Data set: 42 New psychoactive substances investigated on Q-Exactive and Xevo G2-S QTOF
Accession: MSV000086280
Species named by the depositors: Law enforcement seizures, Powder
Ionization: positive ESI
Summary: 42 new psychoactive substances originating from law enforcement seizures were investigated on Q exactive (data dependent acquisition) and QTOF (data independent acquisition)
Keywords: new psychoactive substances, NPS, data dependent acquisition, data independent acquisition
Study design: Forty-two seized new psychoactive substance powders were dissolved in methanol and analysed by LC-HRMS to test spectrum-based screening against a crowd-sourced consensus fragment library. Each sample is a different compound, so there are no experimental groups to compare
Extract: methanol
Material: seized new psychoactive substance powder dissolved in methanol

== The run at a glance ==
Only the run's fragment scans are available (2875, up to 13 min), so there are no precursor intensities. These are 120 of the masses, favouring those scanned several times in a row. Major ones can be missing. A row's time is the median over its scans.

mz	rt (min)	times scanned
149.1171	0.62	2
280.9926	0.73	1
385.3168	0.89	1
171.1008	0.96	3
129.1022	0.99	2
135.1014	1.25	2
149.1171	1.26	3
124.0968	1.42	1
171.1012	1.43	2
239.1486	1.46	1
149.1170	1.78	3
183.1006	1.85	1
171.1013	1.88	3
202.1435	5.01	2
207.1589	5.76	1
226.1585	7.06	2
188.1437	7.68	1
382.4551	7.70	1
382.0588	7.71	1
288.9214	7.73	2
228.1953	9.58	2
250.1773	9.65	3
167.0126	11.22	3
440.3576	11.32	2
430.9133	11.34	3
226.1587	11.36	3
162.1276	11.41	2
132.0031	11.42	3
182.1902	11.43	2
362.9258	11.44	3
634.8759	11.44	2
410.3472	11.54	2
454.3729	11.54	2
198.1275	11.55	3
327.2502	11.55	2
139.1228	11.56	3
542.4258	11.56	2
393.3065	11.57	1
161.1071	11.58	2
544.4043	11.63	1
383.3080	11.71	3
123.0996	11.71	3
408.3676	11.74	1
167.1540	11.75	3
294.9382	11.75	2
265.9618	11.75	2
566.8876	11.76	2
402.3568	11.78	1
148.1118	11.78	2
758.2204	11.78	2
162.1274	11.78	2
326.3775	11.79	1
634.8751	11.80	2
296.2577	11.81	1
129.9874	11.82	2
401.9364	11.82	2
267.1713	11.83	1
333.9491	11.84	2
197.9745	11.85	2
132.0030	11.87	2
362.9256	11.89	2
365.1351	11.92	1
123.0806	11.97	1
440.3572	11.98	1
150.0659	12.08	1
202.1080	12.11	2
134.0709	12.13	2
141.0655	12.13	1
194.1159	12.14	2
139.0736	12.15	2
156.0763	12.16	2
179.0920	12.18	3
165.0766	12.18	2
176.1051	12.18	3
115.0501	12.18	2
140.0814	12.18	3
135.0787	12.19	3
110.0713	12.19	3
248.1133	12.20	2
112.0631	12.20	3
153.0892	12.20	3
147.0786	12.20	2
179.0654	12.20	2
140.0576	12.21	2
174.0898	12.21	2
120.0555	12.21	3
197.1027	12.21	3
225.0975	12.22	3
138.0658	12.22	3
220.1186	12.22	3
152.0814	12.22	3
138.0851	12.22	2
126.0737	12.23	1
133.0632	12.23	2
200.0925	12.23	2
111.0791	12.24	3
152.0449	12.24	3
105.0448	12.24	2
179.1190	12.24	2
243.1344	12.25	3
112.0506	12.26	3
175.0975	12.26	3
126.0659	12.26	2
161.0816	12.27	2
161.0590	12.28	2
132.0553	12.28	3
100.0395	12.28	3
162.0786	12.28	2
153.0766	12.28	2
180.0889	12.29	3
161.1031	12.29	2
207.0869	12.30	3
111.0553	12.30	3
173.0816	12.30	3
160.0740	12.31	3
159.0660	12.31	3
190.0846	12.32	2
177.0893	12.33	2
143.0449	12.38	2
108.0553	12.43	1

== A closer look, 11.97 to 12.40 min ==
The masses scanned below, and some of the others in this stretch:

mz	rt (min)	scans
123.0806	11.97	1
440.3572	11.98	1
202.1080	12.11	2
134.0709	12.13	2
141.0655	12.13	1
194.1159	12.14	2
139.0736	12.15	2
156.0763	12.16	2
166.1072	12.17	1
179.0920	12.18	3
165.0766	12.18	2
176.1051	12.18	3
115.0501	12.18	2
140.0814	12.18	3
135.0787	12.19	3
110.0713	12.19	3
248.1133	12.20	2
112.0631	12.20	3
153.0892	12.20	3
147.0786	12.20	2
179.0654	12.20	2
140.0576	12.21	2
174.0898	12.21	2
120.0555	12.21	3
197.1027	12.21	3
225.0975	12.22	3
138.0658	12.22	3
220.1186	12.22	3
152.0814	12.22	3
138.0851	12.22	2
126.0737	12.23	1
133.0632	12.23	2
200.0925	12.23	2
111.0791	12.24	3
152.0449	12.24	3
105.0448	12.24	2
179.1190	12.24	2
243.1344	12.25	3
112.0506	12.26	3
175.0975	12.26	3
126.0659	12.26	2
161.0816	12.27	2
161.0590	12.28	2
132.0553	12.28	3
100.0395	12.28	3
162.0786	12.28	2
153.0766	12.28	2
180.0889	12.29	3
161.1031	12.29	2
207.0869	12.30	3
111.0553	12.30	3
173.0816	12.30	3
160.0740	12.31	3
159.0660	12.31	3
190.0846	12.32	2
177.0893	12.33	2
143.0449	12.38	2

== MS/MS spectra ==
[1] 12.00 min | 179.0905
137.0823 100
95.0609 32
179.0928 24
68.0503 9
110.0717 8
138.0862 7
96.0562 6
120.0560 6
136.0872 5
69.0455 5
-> Fragments with one fitting formula: 95.0609 C5H7N2+, 69.0455 C3H5N2+, 68.0503 C4H6N+. No formula scored well. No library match.

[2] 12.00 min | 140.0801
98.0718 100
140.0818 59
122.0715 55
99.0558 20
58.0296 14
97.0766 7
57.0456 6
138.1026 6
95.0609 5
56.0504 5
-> C6H10N3O+; most likely C6H9N3O as [M+H]+. No structure assigned. Likely class: Organonitrogen compounds.
Annotated peaks: 140.0818 precursor; 122.0715 C6H8N3+ (loss of H2O); 99.0558 C4H7N2O+ (loss of C2H3N); 98.0718 C4H8N3+ (loss of C2H2O); 97.0766 C5H9N2+ (loss of HNCO); 95.0609 C5H7N2+ (loss of CH3NO); 58.0296 C2H4NO+ (loss of C4H6N2); 57.0456 C2H5N2+ (loss of C4H5NO); 56.0504 C3H6N+ (loss of C3H4N2O)

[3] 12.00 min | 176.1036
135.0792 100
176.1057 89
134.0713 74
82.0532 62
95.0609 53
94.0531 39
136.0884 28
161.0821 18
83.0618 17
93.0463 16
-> Best ion formula, uncertain: C9H15NNaO+. This ion alone may not settle the call.
Annotated peaks: 176.1057 precursor; 135.0792 C7H12NaO+ (loss of C2H3N)

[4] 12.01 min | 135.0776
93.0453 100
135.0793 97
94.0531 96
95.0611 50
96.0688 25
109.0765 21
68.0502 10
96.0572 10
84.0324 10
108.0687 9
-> Fragments with one fitting formula: 68.0502 C4H6N+. No formula scored well. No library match.

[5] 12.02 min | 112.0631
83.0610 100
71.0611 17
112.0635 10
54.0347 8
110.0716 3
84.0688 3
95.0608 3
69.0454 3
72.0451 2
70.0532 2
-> Fragments with one fitting formula: 83.0610 C4H7N2+, 71.0611 C3H7N2+, 54.0347 C3H4N+. No formula scored well. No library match.

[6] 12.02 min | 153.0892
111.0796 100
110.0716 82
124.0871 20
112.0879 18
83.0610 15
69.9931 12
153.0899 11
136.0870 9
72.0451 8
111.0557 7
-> Mass differences fit C2H2O to 111.0796. Fragments with one fitting formula: 111.0557 C5H7N2O+, 83.0610 C4H7N2+. No formula scored well. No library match.

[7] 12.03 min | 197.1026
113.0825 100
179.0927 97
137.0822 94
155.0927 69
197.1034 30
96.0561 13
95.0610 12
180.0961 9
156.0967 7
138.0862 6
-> C8H13N4O2+; most likely C8H12N4O2 as [M+H]+. No structure assigned.
Annotated peaks: 197.1034 precursor; 179.0927 C8H11N4O+ (loss of H2O); 155.0927 C6H11N4O+ (loss of C2H2O); 137.0822 C6H9N4+ (loss of C2H4O2); 113.0825 C4H9N4+ (loss of C4H4O2); 96.0561 C4H6N3+; 95.0610 C5H7N2+

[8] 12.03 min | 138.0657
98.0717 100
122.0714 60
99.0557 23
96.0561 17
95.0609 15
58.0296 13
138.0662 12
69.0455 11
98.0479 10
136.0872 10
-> Best ion formula, uncertain: C6H8N3O+.
Annotated peaks: 138.0662 precursor; 99.0557 C4H7N2O+ (loss of C2HN); 96.0561 C4H6N3+ (loss of C2H2O); 95.0609 C5H7N2+ (loss of HNCO); 69.0455 C3H5N2+ (loss of C3H3NO); 58.0296 C2H4NO+ (loss of C4H4N2)

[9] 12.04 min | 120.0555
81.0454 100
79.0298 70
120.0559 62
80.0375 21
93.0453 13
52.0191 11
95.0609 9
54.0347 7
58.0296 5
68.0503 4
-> The ion is C6H6N3+.
Annotated peaks: 120.0559 precursor; 93.0453 C5H5N2+ (loss of HCN); 81.0454 C4H5N2+ (loss of C2HN); 79.0298 C4H3N2+ (loss of C2H3N); 54.0347 C3H4N+ (loss of C3H2N2); 52.0191 C3H2N+ (loss of C3H4N2)

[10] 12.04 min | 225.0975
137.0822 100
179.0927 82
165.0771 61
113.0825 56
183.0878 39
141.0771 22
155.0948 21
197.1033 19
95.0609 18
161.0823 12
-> C9H13N4O3+; most likely C9H12N4O3 as [M+H]+. No structure assigned.
Annotated peaks: 197.1033 C8H13N4O2+ (loss of CO); 183.0878 C7H11N4O2+ (loss of C2H2O); 179.0927 C8H11N4O+ (loss of CH2O2); 165.0771 C7H9N4O+ (loss of C2H4O2); 161.0823 C8H9N4+ (loss of CH2O2 + H2O); 141.0771 C5H9N4O+ (loss of C4H4O2); 137.0822 C6H9N4+ (loss of C3H4O3); 113.0825 C4H9N4+; 95.0609 C5H7N2+

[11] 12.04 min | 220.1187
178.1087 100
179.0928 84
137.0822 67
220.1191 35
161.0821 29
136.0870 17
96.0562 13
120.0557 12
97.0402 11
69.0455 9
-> The ion is C10H14N5O+.
Annotated peaks: 220.1191 precursor; 179.0928 C8H11N4O+ (loss of C2H3N); 178.1087 C8H12N5+ (loss of C2H2O); 161.0821 C8H9N4+ (loss of C2H5NO); 137.0822 C6H9N4+ (loss of C4H5NO); 136.0870 C7H10N3+ (loss of C3H4N2O); 120.0557 C6H6N3+; 97.0402 C4H5N2O+; 96.0562 C4H6N3+; 69.0455 C3H5N2+

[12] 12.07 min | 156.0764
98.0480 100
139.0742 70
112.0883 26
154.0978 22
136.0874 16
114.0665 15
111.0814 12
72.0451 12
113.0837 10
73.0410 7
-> C6H10N3O2+; most likely C6H9N3O2 as [M+H]+. No structure assigned.
Annotated peaks: 114.0665 C4H8N3O+ (loss of C2H2O); 112.0883 C5H10N3+ (loss of CO2); 73.0410 C2H5N2O+ (loss of C4H5NO); 72.0451 C3H6NO+ (loss of C3H4N2O)

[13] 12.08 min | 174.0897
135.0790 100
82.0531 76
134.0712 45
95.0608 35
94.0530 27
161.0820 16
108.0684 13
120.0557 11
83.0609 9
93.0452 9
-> Fragments with one fitting formula: 95.0608 C5H7N2+, 83.0609 C4H7N2+. No formula scored well. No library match.

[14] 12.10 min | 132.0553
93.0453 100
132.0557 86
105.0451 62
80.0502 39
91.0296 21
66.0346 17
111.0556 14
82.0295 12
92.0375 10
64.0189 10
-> The ion is C7H6N3+.
Annotated peaks: 132.0557 precursor; 105.0451 C6H5N2+ (loss of HCN); 93.0453 C5H5N2+ (loss of C2HN); 91.0296 C5H3N2+ (loss of C2H3N); 66.0346 C4H4N+ (loss of C3H2N2); 64.0189 C4H2N+ (loss of C3H4N2)

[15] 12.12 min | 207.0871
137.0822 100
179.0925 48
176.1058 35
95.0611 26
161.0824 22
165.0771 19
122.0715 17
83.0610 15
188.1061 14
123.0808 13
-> Appears at about the same time as scan 10, and together they fit one molecule, C9H12N4O3, as [M+H]+ there and [M+H-H2O]+ here. That would make the ion C9H11N4O2+.
Annotated peaks: 179.0925 C8H11N4O+ (loss of CO); 165.0771 C7H9N4O+ (loss of C2H2O); 161.0824 C8H9N4+ (loss of CH2O2); 137.0822 C6H9N4+ (loss of C3H2O2); 122.0715 C6H8N3+ (loss of C3H3NO2); 95.0611 C5H7N2+; 83.0610 C4H7N2+

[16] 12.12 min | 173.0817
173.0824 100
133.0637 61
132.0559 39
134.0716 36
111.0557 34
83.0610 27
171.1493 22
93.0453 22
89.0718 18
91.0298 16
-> The ion is C9H9N4+. This ion alone may not settle the call.
Annotated peaks: 173.0824 precursor; 134.0716 C7H8N3+ (loss of C2HN); 132.0559 C7H6N3+ (loss of C2H3N); 93.0453 C5H5N2+ (loss of C4H4N2); 91.0298 C5H3N2+ (loss of C4H6N2)

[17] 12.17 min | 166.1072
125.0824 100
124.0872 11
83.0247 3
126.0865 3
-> The ion is C7H12N5+.
Annotated peaks: 125.0824 C5H9N4+ (loss of C2H3N); 124.0872 C6H10N3+ (loss of CH2N2)

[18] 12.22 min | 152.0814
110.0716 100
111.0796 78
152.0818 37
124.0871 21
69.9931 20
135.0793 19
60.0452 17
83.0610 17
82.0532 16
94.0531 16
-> Best ion formula, uncertain: C7H10N3O+.
Annotated peaks: 152.0818 precursor; 124.0871 C6H10N3+ (loss of CO); 110.0716 C5H8N3+ (loss of C2H2O); 83.0610 C4H7N2+ (loss of C3H3NO); 60.0452 C2H6NO+ (loss of C5H4N2)

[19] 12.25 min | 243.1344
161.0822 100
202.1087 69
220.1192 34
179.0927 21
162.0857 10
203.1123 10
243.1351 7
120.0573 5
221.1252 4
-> The ion is C12H15N6+. This ion alone may not settle the call.
Annotated peaks: 243.1351 precursor; 202.1087 C10H12N5+ (loss of C2H3N); 161.0822 C8H9N4+ (loss of C4H6N2); 120.0573 C6H6N3+

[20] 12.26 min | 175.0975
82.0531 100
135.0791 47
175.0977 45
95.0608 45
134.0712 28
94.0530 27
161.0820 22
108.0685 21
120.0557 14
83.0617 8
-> Best ion formula, uncertain: C9H11N4+.
Annotated peaks: 175.0977 precursor; 161.0820 C8H9N4+ (loss of CH2); 134.0712 C7H8N3+ (loss of C2H3N); 120.0557 C6H6N3+ (loss of C3H5N); 95.0608 C5H7N2+ (loss of C4H4N2); 83.0617 C4H7N2+ (loss of C5H4N2)

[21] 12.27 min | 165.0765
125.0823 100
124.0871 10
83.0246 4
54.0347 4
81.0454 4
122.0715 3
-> Best ion formula, uncertain: C7H9N4O+. Possibly formed in the source.
Annotated peaks: 83.0246 C3H3N2O+ (loss of C4H6N2)

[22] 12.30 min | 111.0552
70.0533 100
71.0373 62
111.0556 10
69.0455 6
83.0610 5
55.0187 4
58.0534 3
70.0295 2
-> The ion is C5H7N2O+.
Annotated peaks: 111.0556 precursor; 83.0610 C4H7N2+ (loss of CO); 69.0455 C3H5N2+ (loss of C2H2O); 55.0187 C3H3O+ (loss of C2H4N2)

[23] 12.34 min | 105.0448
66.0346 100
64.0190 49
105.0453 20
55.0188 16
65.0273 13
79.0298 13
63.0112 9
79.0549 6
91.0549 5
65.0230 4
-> Best ion formula, uncertain: C6H5N2+.
Annotated peaks: 105.0453 precursor; 79.0298 C4H3N2+ (loss of C2H2); 66.0346 C4H4N+ (loss of C2HN); 64.0190 C4H2N+ (loss of C2H3N)

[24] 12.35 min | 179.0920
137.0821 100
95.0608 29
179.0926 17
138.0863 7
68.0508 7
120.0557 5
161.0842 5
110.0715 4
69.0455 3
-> This mass peaks at the same time as that of scan 7, and together they fit one molecule, C8H12N4O2, as [M+H]+ there and [M+H-H2O]+ here. So this ion is probably C8H11N4O+.
Annotated peaks: 179.0926 precursor; 161.0842 C8H9N4+ (loss of H2O); 137.0821 C6H9N4+ (loss of C2H2O); 120.0557 C6H6N3+ (loss of C2H5NO); 95.0608 C5H7N2+ (loss of C3H4N2O); 68.0508 C4H6N+

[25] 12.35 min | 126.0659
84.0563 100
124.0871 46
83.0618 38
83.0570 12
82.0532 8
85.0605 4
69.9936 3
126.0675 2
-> C5H8N3O+; most likely C5H7N3O as [M+H]+. No structure assigned.
Annotated peaks: 126.0675 precursor; 84.0563 C3H6N3+ (loss of C2H2O); 83.0618 C4H7N2+ (loss of HNCO)

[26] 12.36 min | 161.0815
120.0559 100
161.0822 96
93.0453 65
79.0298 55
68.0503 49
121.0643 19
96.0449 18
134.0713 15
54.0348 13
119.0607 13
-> The ion is C8H9N4+.
Annotated peaks: 161.0822 precursor; 134.0713 C7H8N3+ (loss of HCN); 120.0559 C6H6N3+ (loss of C2H3N); 119.0607 C7H7N2+ (loss of CH2N2); 93.0453 C5H5N2+ (loss of C3H4N2); 79.0298 C4H3N2+ (loss of C4H6N2); 68.0503 C4H6N+ (loss of C4H3N3); 54.0348 C3H4N+

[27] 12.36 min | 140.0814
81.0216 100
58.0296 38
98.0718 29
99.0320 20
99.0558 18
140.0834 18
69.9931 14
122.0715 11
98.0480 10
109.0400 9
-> C6H10N3O+; most likely C6H9N3O as [M+H]+. No structure assigned.
Annotated peaks: 140.0834 precursor; 122.0715 C6H8N3+ (loss of H2O); 109.0400 C5H5N2O+ (loss of CH5N); 99.0558 C4H7N2O+ (loss of C2H3N); 98.0718 C4H8N3+ (loss of C2H2O); 58.0296 C2H4NO+ (loss of C4H6N2)

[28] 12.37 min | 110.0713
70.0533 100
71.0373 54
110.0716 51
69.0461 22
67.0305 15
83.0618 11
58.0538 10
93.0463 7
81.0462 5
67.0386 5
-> C5H8N3+; most likely C5H7N3 as [M+H]+. No structure assigned.
Annotated peaks: 110.0716 precursor; 93.0463 C5H5N2+ (loss of NH3); 83.0618 C4H7N2+ (loss of HCN); 81.0462 C4H5N2+ (loss of CH3N); 69.0461 C3H5N2+ (loss of C2H3N); 67.0305 C3H3N2+ (loss of C2H5N)

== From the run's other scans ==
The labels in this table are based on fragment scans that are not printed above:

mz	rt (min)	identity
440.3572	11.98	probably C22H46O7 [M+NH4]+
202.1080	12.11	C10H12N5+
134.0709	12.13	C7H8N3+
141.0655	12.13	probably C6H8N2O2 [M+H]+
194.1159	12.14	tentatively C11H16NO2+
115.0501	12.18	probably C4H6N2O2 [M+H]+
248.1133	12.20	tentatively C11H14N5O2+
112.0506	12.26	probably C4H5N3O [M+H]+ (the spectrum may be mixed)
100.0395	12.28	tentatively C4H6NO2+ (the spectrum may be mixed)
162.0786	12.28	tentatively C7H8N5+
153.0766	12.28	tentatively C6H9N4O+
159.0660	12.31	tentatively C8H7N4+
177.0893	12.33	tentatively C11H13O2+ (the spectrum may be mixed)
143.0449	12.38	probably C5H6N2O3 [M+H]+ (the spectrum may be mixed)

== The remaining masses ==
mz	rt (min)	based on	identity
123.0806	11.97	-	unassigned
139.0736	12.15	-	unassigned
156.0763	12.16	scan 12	probably C6H9N3O2 [M+H]+
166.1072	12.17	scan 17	C7H12N5+
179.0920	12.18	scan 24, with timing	probably [M+H-H2O]+ of the molecule that gives 197.1027 (C8H12N4O2)
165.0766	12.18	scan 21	tentatively C7H9N4O+
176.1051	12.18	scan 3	tentatively C9H15NNaO+
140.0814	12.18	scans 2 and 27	probably C6H9N3O [M+H]+
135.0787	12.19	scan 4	unassigned
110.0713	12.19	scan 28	probably C5H7N3 [M+H]+
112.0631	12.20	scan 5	unassigned
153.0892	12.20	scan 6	unassigned
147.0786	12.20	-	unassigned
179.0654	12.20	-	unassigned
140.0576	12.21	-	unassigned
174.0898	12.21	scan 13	unassigned
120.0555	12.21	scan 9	C6H6N3+
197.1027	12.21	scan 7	probably C8H12N4O2 [M+H]+
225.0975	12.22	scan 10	probably C9H12N4O3 [M+H]+
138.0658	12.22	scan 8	tentatively C6H8N3O+
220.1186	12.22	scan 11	C10H14N5O+
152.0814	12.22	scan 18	tentatively C7H10N3O+
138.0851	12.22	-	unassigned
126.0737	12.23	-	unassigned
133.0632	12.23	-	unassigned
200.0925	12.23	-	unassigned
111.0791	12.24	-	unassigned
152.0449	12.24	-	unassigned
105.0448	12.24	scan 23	tentatively C6H5N2+
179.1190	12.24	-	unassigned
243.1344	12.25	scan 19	probably C12H15N6+
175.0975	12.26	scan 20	tentatively C9H11N4+
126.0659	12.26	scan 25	probably C5H7N3O [M+H]+
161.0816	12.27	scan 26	C8H9N4+
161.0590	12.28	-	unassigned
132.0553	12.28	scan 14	C7H6N3+
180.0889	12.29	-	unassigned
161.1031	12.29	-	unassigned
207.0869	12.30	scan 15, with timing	probably [M+H-H2O]+ of the molecule that gives 225.0975 (C9H12N4O3)
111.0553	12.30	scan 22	C5H7N2O+
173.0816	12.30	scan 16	probably C9H9N4+
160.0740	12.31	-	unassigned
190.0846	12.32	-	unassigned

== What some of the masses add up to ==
- At 12.21 min, 2 masses probably come from one molecule, C8H12N4O2: 197.1027 [M+H]+ and 179.0920 [M+H-H2O]+.
- At 12.22 min, 2 masses probably come from one molecule, C9H12N4O3: 225.0975 [M+H]+ and 207.0869 [M+H-H2O]+.